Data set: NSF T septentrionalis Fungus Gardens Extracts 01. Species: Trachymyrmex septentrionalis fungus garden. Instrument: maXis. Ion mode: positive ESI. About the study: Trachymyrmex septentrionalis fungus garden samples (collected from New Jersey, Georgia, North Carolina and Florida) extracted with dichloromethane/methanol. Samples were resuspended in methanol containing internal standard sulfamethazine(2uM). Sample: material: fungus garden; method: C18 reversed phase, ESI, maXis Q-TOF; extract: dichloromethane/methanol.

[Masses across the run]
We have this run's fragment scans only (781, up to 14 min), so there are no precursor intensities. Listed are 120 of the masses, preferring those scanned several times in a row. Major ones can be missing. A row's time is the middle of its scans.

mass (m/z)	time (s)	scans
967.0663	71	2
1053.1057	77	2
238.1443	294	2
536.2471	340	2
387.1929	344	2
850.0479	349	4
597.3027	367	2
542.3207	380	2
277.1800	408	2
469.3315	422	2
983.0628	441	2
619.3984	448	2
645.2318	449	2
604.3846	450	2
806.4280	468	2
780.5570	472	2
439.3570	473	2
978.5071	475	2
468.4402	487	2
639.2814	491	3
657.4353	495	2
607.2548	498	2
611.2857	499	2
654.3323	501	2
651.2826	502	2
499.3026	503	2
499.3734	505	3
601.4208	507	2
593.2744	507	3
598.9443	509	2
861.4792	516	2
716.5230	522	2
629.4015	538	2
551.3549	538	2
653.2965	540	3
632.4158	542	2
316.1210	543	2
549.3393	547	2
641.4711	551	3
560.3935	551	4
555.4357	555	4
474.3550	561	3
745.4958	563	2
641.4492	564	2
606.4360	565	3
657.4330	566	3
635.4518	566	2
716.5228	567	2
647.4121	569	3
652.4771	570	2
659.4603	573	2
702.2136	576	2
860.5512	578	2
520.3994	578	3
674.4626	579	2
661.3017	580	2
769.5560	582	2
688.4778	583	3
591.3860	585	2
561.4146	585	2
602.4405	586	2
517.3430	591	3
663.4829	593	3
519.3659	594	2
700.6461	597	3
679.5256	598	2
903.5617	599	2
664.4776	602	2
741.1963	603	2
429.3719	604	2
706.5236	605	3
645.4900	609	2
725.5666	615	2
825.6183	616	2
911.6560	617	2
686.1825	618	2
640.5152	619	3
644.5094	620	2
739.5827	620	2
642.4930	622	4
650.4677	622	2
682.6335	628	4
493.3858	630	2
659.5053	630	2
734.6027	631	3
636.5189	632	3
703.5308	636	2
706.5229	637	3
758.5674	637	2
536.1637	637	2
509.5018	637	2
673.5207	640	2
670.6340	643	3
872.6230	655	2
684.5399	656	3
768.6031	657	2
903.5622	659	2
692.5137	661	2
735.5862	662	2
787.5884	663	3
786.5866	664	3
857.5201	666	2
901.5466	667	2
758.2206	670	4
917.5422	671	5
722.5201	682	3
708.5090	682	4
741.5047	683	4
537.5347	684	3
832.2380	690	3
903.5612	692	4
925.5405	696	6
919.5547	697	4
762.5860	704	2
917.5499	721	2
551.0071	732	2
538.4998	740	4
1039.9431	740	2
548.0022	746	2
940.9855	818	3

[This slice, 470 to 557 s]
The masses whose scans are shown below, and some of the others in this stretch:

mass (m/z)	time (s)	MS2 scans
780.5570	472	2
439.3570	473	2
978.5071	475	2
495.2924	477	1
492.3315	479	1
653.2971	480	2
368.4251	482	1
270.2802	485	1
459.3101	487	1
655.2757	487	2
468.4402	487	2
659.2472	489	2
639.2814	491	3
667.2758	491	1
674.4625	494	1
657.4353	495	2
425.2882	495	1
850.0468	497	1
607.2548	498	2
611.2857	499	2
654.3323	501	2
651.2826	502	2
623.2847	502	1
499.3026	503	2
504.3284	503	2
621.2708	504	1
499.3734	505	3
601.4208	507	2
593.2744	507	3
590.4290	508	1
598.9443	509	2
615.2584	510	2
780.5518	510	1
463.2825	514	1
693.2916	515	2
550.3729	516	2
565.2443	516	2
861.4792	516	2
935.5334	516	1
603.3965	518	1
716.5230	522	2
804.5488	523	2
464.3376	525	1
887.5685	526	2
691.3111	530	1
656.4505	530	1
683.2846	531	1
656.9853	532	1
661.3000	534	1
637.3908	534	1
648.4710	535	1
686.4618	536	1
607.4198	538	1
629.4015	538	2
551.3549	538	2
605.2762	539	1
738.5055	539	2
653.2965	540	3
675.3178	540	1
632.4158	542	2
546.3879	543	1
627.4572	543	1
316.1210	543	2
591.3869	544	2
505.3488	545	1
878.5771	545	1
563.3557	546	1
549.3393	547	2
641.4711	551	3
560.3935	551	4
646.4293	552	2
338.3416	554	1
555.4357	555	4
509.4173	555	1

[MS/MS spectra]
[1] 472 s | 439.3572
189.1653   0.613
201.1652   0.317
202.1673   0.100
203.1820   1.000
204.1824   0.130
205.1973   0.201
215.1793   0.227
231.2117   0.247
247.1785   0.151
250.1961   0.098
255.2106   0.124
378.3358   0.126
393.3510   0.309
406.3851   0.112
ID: Neutral losses: CH2O2 to 393.3510. Ion formula probably C30H47O2+.

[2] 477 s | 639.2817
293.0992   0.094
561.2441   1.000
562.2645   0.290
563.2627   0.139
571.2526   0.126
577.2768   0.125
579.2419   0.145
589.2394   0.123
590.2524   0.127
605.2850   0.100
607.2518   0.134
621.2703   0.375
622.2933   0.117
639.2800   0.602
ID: Neutral losses: H2O to 621.2703. Ion formula probably C36H39N4O7+. Estimated probability 0.80. Class: Tetrapyrroles and derivatives.
Chance of each structure for C36H38N4O7 [M+H]+: C=Cc1c2[nH]c(c1C)C=C1NC(=C3c4[nH]c(c(CO)c4C(=O)C3C(=O)OC)C=c3[nH]c(c(C=O)c3CC)=C2)C(CCC(=O)OC)C1C, p=0.18; C=Cc1c2[nH]c(c1CO)C=C1NC(=C3c4[nH]c(c(C)c4C(=O)C3C(=O)OC)C=c3[nH]c(c(C=O)c3CC)=C2)C(CCC(=O)OC)C1C, p=0.14; something else, p=0.68

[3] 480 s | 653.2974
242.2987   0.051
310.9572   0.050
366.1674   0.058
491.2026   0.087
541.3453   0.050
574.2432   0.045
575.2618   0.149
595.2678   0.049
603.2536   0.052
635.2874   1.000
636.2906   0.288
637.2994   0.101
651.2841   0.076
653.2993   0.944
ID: Neutral losses: H2O to 635.2874. Ion formula probably C37H41N4O7+. Estimated probability 0.75.

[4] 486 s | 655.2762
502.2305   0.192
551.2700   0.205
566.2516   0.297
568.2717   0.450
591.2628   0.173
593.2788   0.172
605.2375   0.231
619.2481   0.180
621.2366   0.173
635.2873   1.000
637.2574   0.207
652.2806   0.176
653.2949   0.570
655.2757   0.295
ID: Ion formula probably C36H39N4O8+.

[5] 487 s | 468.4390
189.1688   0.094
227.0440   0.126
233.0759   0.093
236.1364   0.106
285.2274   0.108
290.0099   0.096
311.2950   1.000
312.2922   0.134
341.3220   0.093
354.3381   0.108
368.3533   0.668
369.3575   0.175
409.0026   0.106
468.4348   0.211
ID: The ion is C29H58NO3+. This scan alone may not settle the call. Estimated probability 0.92.

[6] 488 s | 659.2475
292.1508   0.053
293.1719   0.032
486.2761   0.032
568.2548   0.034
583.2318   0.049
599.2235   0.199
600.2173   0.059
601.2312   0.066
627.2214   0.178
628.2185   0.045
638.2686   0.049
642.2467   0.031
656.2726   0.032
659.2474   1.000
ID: Neutral losses: CH4O to 627.2214. Ion formula probably C35H40NaO11+. This scan alone may not settle the call. Estimated probability 0.79.

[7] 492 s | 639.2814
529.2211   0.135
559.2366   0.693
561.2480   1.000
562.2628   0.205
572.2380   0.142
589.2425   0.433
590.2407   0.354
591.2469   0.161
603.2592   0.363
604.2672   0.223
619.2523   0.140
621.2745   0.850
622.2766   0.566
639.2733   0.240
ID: Neutral losses: 2 H2O to 603.2592. Fragment formulas: 603.2592 C36H35N4O5+, 589.2425 C35H33N4O5+, 572.2380 C32H34N3O7+, 561.2480 C34H33N4O4+. Ion formula probably C36H39N4O7+. Estimated probability 0.86.
Chance of each structure for C36H38N4O7 [M+H]+: C=Cc1c2[nH]c(c1C)C=C1NC(=C3c4[nH]c(c(CO)c4C(=O)C3C(=O)OC)C=c3[nH]c(c(C=O)c3CC)=C2)C(CCC(=O)OC)C1C, p=0.05; CCC1=C(C=O)c2cc3[nH]c(c(C)c4nc(c5c6[nH]c(cc1n2)c(CC)c6C(=O)C5)C(CCC(=O)OC)C4C)c(C(=O)O)c3C(C)O (in silico), p=0.05; C=Cc1c2[nH]c(c1CO)C=C1NC(=C3c4[nH]c(c(C)c4C(=O)C3C(=O)OC)C=c3[nH]c(c(C=O)c3CC)=C2)C(CCC(=O)OC)C1C, p=0.04; something else, p=0.86

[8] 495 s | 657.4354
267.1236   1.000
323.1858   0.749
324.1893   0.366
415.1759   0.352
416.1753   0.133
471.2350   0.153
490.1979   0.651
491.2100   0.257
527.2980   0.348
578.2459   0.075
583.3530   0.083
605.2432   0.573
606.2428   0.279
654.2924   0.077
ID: [M+H]+ of C39H60O8; best candidate, uncertain: CC(C)(C)c1cc(CCC(=O)OCC(CO)(CO)COC(=O)CCc2cc(C(C)(C)C)c(O)c(C(C)(C)C)c2)cc(C(C)(C)C)c1O. Estimated probability 0.55.
Chance of each structure for C39H60O8 [M+H]+: CC(C)(C)c1cc(CCC(=O)OCC(CO)(CO)COC(=O)CCc2cc(C(C)(C)C)c(O)c(C(C)(C)C)c2)cc(C(C)(C)C)c1O, p=0.55; CC(C)(C)c1cc(CCC(=O)OCC(C)(COC(=O)CCc2cc(C(C)(C)C)c(O)c(C(C)(C)C)c2)C(O)O)cc(C(C)(C)C)c1O, p=0.03; something else, p=0.42

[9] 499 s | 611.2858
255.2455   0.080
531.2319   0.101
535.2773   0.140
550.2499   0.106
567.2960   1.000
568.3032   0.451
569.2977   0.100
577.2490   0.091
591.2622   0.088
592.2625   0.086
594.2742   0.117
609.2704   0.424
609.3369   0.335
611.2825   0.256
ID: Neutral losses: CO2 to 567.2960. Ion formula probably C35H39N4O6+.

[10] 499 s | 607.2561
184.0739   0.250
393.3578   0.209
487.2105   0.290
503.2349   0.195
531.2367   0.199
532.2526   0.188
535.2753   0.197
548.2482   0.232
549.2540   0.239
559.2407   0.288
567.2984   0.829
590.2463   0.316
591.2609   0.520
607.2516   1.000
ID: Formula: undetermined. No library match.

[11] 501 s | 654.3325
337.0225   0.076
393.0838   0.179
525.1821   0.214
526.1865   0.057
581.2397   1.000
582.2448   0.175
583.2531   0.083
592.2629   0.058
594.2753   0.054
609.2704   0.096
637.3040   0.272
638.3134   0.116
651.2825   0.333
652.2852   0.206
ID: Neutral losses: NH3 to 637.3040. Ion formula probably C33H54NO8P2+. The call may need more than this one scan. Estimated probability 0.61.
Chance of each structure for C33H50O8P2 [M+NH4]+: CC(C)(C)c1ccc(OP2(=O)OCC3(CO2)COP(=O)(Oc2ccc(C(C)(C)C)cc2C(C)(C)C)OC3)c(C(C)(C)C)c1, p=0.30; something else, p=0.70

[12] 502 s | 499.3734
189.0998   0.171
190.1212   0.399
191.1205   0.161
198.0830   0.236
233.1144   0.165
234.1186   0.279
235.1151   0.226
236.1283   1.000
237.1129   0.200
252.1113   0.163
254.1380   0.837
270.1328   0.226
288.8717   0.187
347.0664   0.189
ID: The ion is C27H51N2O6+. This ion alone may not settle the call.

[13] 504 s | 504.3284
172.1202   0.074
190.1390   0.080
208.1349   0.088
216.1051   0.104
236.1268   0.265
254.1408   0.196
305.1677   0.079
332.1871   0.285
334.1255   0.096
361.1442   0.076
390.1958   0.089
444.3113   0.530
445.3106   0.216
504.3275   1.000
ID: The ion is C27H47NNaO6+. This scan alone may not settle the call.

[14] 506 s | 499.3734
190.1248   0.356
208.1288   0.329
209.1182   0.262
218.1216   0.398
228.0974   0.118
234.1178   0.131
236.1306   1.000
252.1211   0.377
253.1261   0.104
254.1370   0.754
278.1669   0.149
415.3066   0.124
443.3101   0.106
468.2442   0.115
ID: Neutral losses: C4H8 to 443.3101. Ion formula probably C27H51N2O6+. This ion alone may not settle the call.

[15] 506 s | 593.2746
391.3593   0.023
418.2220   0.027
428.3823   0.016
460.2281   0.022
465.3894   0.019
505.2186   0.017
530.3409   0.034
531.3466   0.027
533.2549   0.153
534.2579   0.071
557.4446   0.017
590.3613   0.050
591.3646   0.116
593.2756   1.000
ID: Neutral losses: C2H4O2 to 533.2549. Ion formula probably C35H37N4O5+. This scan alone may not settle the call.

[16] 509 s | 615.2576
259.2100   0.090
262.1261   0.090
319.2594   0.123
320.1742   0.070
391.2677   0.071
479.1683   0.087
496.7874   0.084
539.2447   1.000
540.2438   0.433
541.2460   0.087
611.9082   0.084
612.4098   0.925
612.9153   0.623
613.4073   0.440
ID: Ion formula probably C35H36N4NaO5+. This ion alone may not settle the call. Some main peaks are unassigned, so the spectrum may be mixed.

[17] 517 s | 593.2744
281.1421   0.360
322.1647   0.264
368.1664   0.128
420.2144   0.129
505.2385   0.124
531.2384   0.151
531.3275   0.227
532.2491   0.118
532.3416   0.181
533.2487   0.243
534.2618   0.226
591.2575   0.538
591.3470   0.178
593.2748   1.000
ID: Ion formula probably C35H37N4O5+. This scan alone may not settle the call.

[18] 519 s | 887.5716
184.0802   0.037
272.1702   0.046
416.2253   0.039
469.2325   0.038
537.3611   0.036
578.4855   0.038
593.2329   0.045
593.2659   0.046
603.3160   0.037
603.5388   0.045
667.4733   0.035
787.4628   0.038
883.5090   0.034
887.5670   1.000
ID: Ion formula probably C55H75N4O6+. This scan alone may not settle the call. Estimated probability 0.72.
Chance of each structure for C55H74N4O6 [M+H]+: Bacteriochlorophyll B, CC=C1c2cc3[nH]c4c(c3C)C(=O)C(C(=O)OC)c4c3nc(cc4[nH]c(cc(n2)C1C)c(C(C)=O)c4C)C(C)C3CCC(=O)OCC=C(C)CCCC(C)CCCC(C)CCCC(C)C, p=0.12; something else, p=0.88

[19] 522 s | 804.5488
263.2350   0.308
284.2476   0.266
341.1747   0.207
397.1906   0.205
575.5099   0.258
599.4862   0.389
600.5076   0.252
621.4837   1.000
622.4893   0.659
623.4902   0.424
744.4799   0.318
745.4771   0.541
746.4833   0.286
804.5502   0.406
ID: Neutral losses: C3H9N to 745.4771. Fragment formulas: 745.4771 C41H71NaO8P+, 600.5076 C33H72NNaO4P+, 341.1747 C21H25O4+, 263.2350 C16H32NaO+. Ion formula probably C44H80NNaO8P+. Estimated probability 0.52. Class: Glycerophospholipids.

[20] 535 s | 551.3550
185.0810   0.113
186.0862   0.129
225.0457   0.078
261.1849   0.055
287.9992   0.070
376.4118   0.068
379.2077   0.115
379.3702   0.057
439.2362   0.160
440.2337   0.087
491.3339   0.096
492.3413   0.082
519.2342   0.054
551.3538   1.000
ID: Neutral losses: C2H4O2 to 491.3339. Ion formula probably C29H52NaO8+. This scan alone may not settle the call.

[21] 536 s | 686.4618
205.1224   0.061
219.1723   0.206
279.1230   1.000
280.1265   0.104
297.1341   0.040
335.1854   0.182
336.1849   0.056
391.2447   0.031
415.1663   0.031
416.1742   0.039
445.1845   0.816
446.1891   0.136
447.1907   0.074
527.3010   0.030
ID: Likely formula C40H60O8 ([M+NH4]+, ion C40H64NO8+). Estimated probability 0.90.
Chance of each structure for C40H60O8 [M+NH4]+: CC(COC=O)(COC(=O)CCc1cc(C(C)(C)C)c(O)c(C(C)(C)C)c1)COC(=O)CCc1cc(C(C)(C)C)c(O)c(C(C)(C)C)c1, p=0.08; CC(C)(C)c1cc(CCC(=O)OCC2(COC(=O)CCc3cc(C(C)(C)C)c(O)c(C(C)(C)C)c3)COCOC2)cc(C(C)(C)C)c1O (in silico), p=0.04; something else, p=0.88

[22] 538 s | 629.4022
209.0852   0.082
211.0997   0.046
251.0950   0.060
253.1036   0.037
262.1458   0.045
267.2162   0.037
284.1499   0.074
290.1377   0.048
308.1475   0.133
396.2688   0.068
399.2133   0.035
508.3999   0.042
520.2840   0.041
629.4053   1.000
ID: Ion formula probably C35H58NaO8+. This ion alone may not settle the call.

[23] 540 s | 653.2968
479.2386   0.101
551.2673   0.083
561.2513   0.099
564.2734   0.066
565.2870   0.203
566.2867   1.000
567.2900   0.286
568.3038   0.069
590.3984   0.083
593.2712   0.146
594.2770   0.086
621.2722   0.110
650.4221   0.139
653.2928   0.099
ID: Neutral losses: CH4O to 621.2722. Likely formula C37H40N4O7 ([M+H]+, ion C37H41N4O7+).

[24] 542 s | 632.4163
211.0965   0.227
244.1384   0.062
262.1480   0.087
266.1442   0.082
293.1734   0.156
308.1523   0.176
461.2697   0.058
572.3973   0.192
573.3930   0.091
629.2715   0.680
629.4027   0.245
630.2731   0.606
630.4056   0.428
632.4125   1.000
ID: Neutral losses: C2H4O2 to 572.3973. Ion formula probably C36H58NO8+. This scan alone may not settle the call.

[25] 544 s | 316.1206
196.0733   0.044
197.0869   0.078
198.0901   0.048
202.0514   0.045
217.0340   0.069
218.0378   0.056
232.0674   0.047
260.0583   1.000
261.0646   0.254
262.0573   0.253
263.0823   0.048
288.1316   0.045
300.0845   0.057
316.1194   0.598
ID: Neutral losses: C4H8 to 260.0583. [M+H]+ of C17H18ClN3O; best candidate, uncertain: Bumetrizole, Cc1cc(-n2nc3ccc(Cl)cc3n2)c(O)c(C(C)(C)C)c1. This scan alone may not settle the call. Estimated probability 0.58.
Chance of each structure for C17H18ClN3O [M+H]+: Bumetrizole, Cc1cc(-n2nc3ccc(Cl)cc3n2)c(O)c(C(C)(C)C)c1, p=0.58; something else, p=0.42

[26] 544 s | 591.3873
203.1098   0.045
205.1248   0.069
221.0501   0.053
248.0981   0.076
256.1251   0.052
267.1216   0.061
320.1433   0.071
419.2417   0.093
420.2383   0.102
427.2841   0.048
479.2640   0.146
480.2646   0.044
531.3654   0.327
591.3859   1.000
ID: Neutral losses: C2H4O2 to 531.3654. Ion formula probably C32H56NaO8+. This scan alone may not settle the call.

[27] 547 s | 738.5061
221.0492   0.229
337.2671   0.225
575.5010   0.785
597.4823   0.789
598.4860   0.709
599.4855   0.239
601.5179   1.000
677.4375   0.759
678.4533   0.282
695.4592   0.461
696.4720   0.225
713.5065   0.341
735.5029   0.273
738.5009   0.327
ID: Ion formula probably C41H73NO8P+.

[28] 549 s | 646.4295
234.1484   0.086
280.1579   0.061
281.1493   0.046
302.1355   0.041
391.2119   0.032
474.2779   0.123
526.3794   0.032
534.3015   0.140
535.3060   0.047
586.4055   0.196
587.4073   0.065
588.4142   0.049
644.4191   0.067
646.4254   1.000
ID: Likely formula C35H61NO8 ([M+Na]+, ion C35H61NNaO8+). This scan alone may not settle the call. Estimated probability 0.72.

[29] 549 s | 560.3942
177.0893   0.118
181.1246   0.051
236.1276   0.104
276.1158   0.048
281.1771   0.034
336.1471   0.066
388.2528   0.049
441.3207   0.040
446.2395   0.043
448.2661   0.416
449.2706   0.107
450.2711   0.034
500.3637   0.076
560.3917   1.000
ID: Ion formula probably C31H55NNaO6+. This scan alone may not settle the call. Estimated probability 0.74.

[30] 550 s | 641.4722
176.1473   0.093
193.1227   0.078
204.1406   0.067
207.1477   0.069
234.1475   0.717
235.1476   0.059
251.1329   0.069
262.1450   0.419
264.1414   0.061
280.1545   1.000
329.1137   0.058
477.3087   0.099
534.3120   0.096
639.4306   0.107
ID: Ion formula probably C35H65N2O8+. This ion alone may not settle the call. Estimated probability 0.70.

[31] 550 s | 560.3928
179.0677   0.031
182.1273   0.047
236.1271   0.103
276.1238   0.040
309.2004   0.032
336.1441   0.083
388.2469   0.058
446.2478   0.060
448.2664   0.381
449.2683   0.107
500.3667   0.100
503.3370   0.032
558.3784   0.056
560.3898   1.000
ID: Likely formula C31H55NO6 ([M+Na]+, ion C31H55NNaO6+). This scan alone may not settle the call. Estimated probability 0.75.

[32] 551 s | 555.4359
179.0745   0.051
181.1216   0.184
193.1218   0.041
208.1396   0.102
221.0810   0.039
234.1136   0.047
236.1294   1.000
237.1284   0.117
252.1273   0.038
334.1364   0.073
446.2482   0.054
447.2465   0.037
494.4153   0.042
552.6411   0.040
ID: Ion formula probably C31H59N2O6+. This ion alone may not settle the call. Estimated probability 0.66.

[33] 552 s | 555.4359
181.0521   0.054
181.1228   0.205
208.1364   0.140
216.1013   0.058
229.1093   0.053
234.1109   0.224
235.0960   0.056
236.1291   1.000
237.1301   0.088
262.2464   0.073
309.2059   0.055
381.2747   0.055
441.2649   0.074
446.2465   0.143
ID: Ion formula probably C31H59N2O6+. This ion alone may not settle the call.

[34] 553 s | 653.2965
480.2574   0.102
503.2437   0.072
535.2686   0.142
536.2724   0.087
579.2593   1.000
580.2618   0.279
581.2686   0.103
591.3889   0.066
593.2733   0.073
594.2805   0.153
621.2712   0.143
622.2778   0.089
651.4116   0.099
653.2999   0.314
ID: Neutral losses: CH4O to 621.2712. Assigned product ions: 621.2712 C36H37N4O6+, 593.2733 C35H37N4O5+, 579.2593 C34H35N4O5+. Likely formula C37H40N4O7 ([M+H]+, ion C37H41N4O7+). Estimated probability 0.75.
Chance of each structure for C37H40N4O7 [M+H]+: C=Cc1c2[nH]c(c1C)C=C1N=C(C(=C(O)C(=O)OC)C3=NC(=CC4=NC(=C2)C(C)=C4CC)C(C)=C3C(=O)OC)C(CCC(=O)OC)C1C, p=0.12; something else, p=0.88

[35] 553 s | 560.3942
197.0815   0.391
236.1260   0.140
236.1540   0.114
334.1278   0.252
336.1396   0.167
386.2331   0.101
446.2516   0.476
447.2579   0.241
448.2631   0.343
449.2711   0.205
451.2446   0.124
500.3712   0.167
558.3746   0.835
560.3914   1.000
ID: Ion formula probably C31H55NNaO6+. This scan alone may not settle the call.

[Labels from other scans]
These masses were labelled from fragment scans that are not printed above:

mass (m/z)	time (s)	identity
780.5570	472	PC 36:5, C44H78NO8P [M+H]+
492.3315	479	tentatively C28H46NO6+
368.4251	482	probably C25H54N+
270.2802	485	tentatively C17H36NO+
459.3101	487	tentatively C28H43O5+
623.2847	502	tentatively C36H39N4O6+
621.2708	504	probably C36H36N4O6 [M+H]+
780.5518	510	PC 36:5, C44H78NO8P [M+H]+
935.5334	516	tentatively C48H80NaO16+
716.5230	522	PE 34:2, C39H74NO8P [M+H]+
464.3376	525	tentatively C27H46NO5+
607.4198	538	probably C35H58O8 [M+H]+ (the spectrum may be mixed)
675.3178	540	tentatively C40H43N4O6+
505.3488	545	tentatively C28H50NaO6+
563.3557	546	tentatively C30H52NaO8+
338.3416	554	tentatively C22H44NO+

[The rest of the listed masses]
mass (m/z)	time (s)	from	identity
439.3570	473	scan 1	tentatively C30H47O2+
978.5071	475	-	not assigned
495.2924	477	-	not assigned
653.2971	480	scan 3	tentatively C37H41N4O7+
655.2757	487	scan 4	tentatively C36H39N4O8+
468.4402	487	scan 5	probably C29H58NO3+
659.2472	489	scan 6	tentatively C35H40NaO11+
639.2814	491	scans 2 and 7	tentatively C36H39N4O7+
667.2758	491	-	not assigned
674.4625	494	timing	probably [M+NH4]+ of the molecule that gives 657.4353 (C39H60O8), usually a lab contaminant
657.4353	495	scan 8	tentatively CC(C)(C)c1cc(CCC(=O)OCC(CO)(CO)COC(=O)CCc2cc(C(C)(C)C)c(O)c(C(C)(C)C)c2)cc(C(C)(C)C)c1O, C39H60O8 [M+H]+, usually a lab contaminant
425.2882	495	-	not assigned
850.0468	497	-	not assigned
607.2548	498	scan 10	not assigned
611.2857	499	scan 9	tentatively C35H39N4O6+
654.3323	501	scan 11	tentatively C33H54NO8P2+
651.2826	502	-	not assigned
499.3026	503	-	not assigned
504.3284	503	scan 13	probably C27H47NNaO6+
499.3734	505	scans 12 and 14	probably C27H51N2O6+
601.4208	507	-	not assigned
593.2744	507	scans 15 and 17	tentatively C35H37N4O5+
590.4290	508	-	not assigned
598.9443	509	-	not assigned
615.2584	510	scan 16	tentatively C35H36N4NaO5+ (the spectrum may be mixed)
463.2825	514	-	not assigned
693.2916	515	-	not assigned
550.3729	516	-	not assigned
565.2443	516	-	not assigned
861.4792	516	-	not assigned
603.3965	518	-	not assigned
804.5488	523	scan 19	tentatively C44H80NNaO8P+
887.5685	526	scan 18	tentatively C55H75N4O6+
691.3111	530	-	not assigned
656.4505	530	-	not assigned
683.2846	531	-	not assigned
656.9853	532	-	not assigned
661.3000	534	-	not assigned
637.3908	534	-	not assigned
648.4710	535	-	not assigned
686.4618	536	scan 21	probably C40H60O8 [M+NH4]+
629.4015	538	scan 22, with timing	probably [M+Na]+ of the molecule that gives 607.4198 (C35H58O8)
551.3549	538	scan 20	tentatively C29H52NaO8+
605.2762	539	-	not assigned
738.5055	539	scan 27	tentatively C41H73NO8P+
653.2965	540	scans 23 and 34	probably C37H40N4O7 [M+H]+
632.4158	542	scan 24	tentatively C36H58NO8+
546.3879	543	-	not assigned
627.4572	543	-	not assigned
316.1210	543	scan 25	tentatively Bumetrizole, C17H18ClN3O [M+H]+, usually a lab contaminant
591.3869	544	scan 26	tentatively C32H56NaO8+
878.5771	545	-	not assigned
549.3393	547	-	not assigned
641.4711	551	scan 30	tentatively C35H65N2O8+
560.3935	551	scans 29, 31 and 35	probably C31H55NO6 [M+Na]+
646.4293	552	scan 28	probably C35H61NO8 [M+Na]+
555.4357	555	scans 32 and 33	tentatively C31H59N2O6+
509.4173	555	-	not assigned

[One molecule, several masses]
- At 495 s, 2 masses probably come from one molecule, tentatively CC(C)(C)c1cc(CCC(=O)OCC(CO)(CO)COC(=O)CCc2cc(C(C)(C)C)c(O)c(C(C)(C)C)c2)cc(C(C)(C)C)c1O (C39H60O8), usually a lab contaminant: 657.4353 [M+H]+ and 674.4625 [M+NH4]+.
- At 538 s, 2 masses probably come from one molecule, C35H58O8: 607.4198 [M+H]+ and 629.4015 [M+Na]+.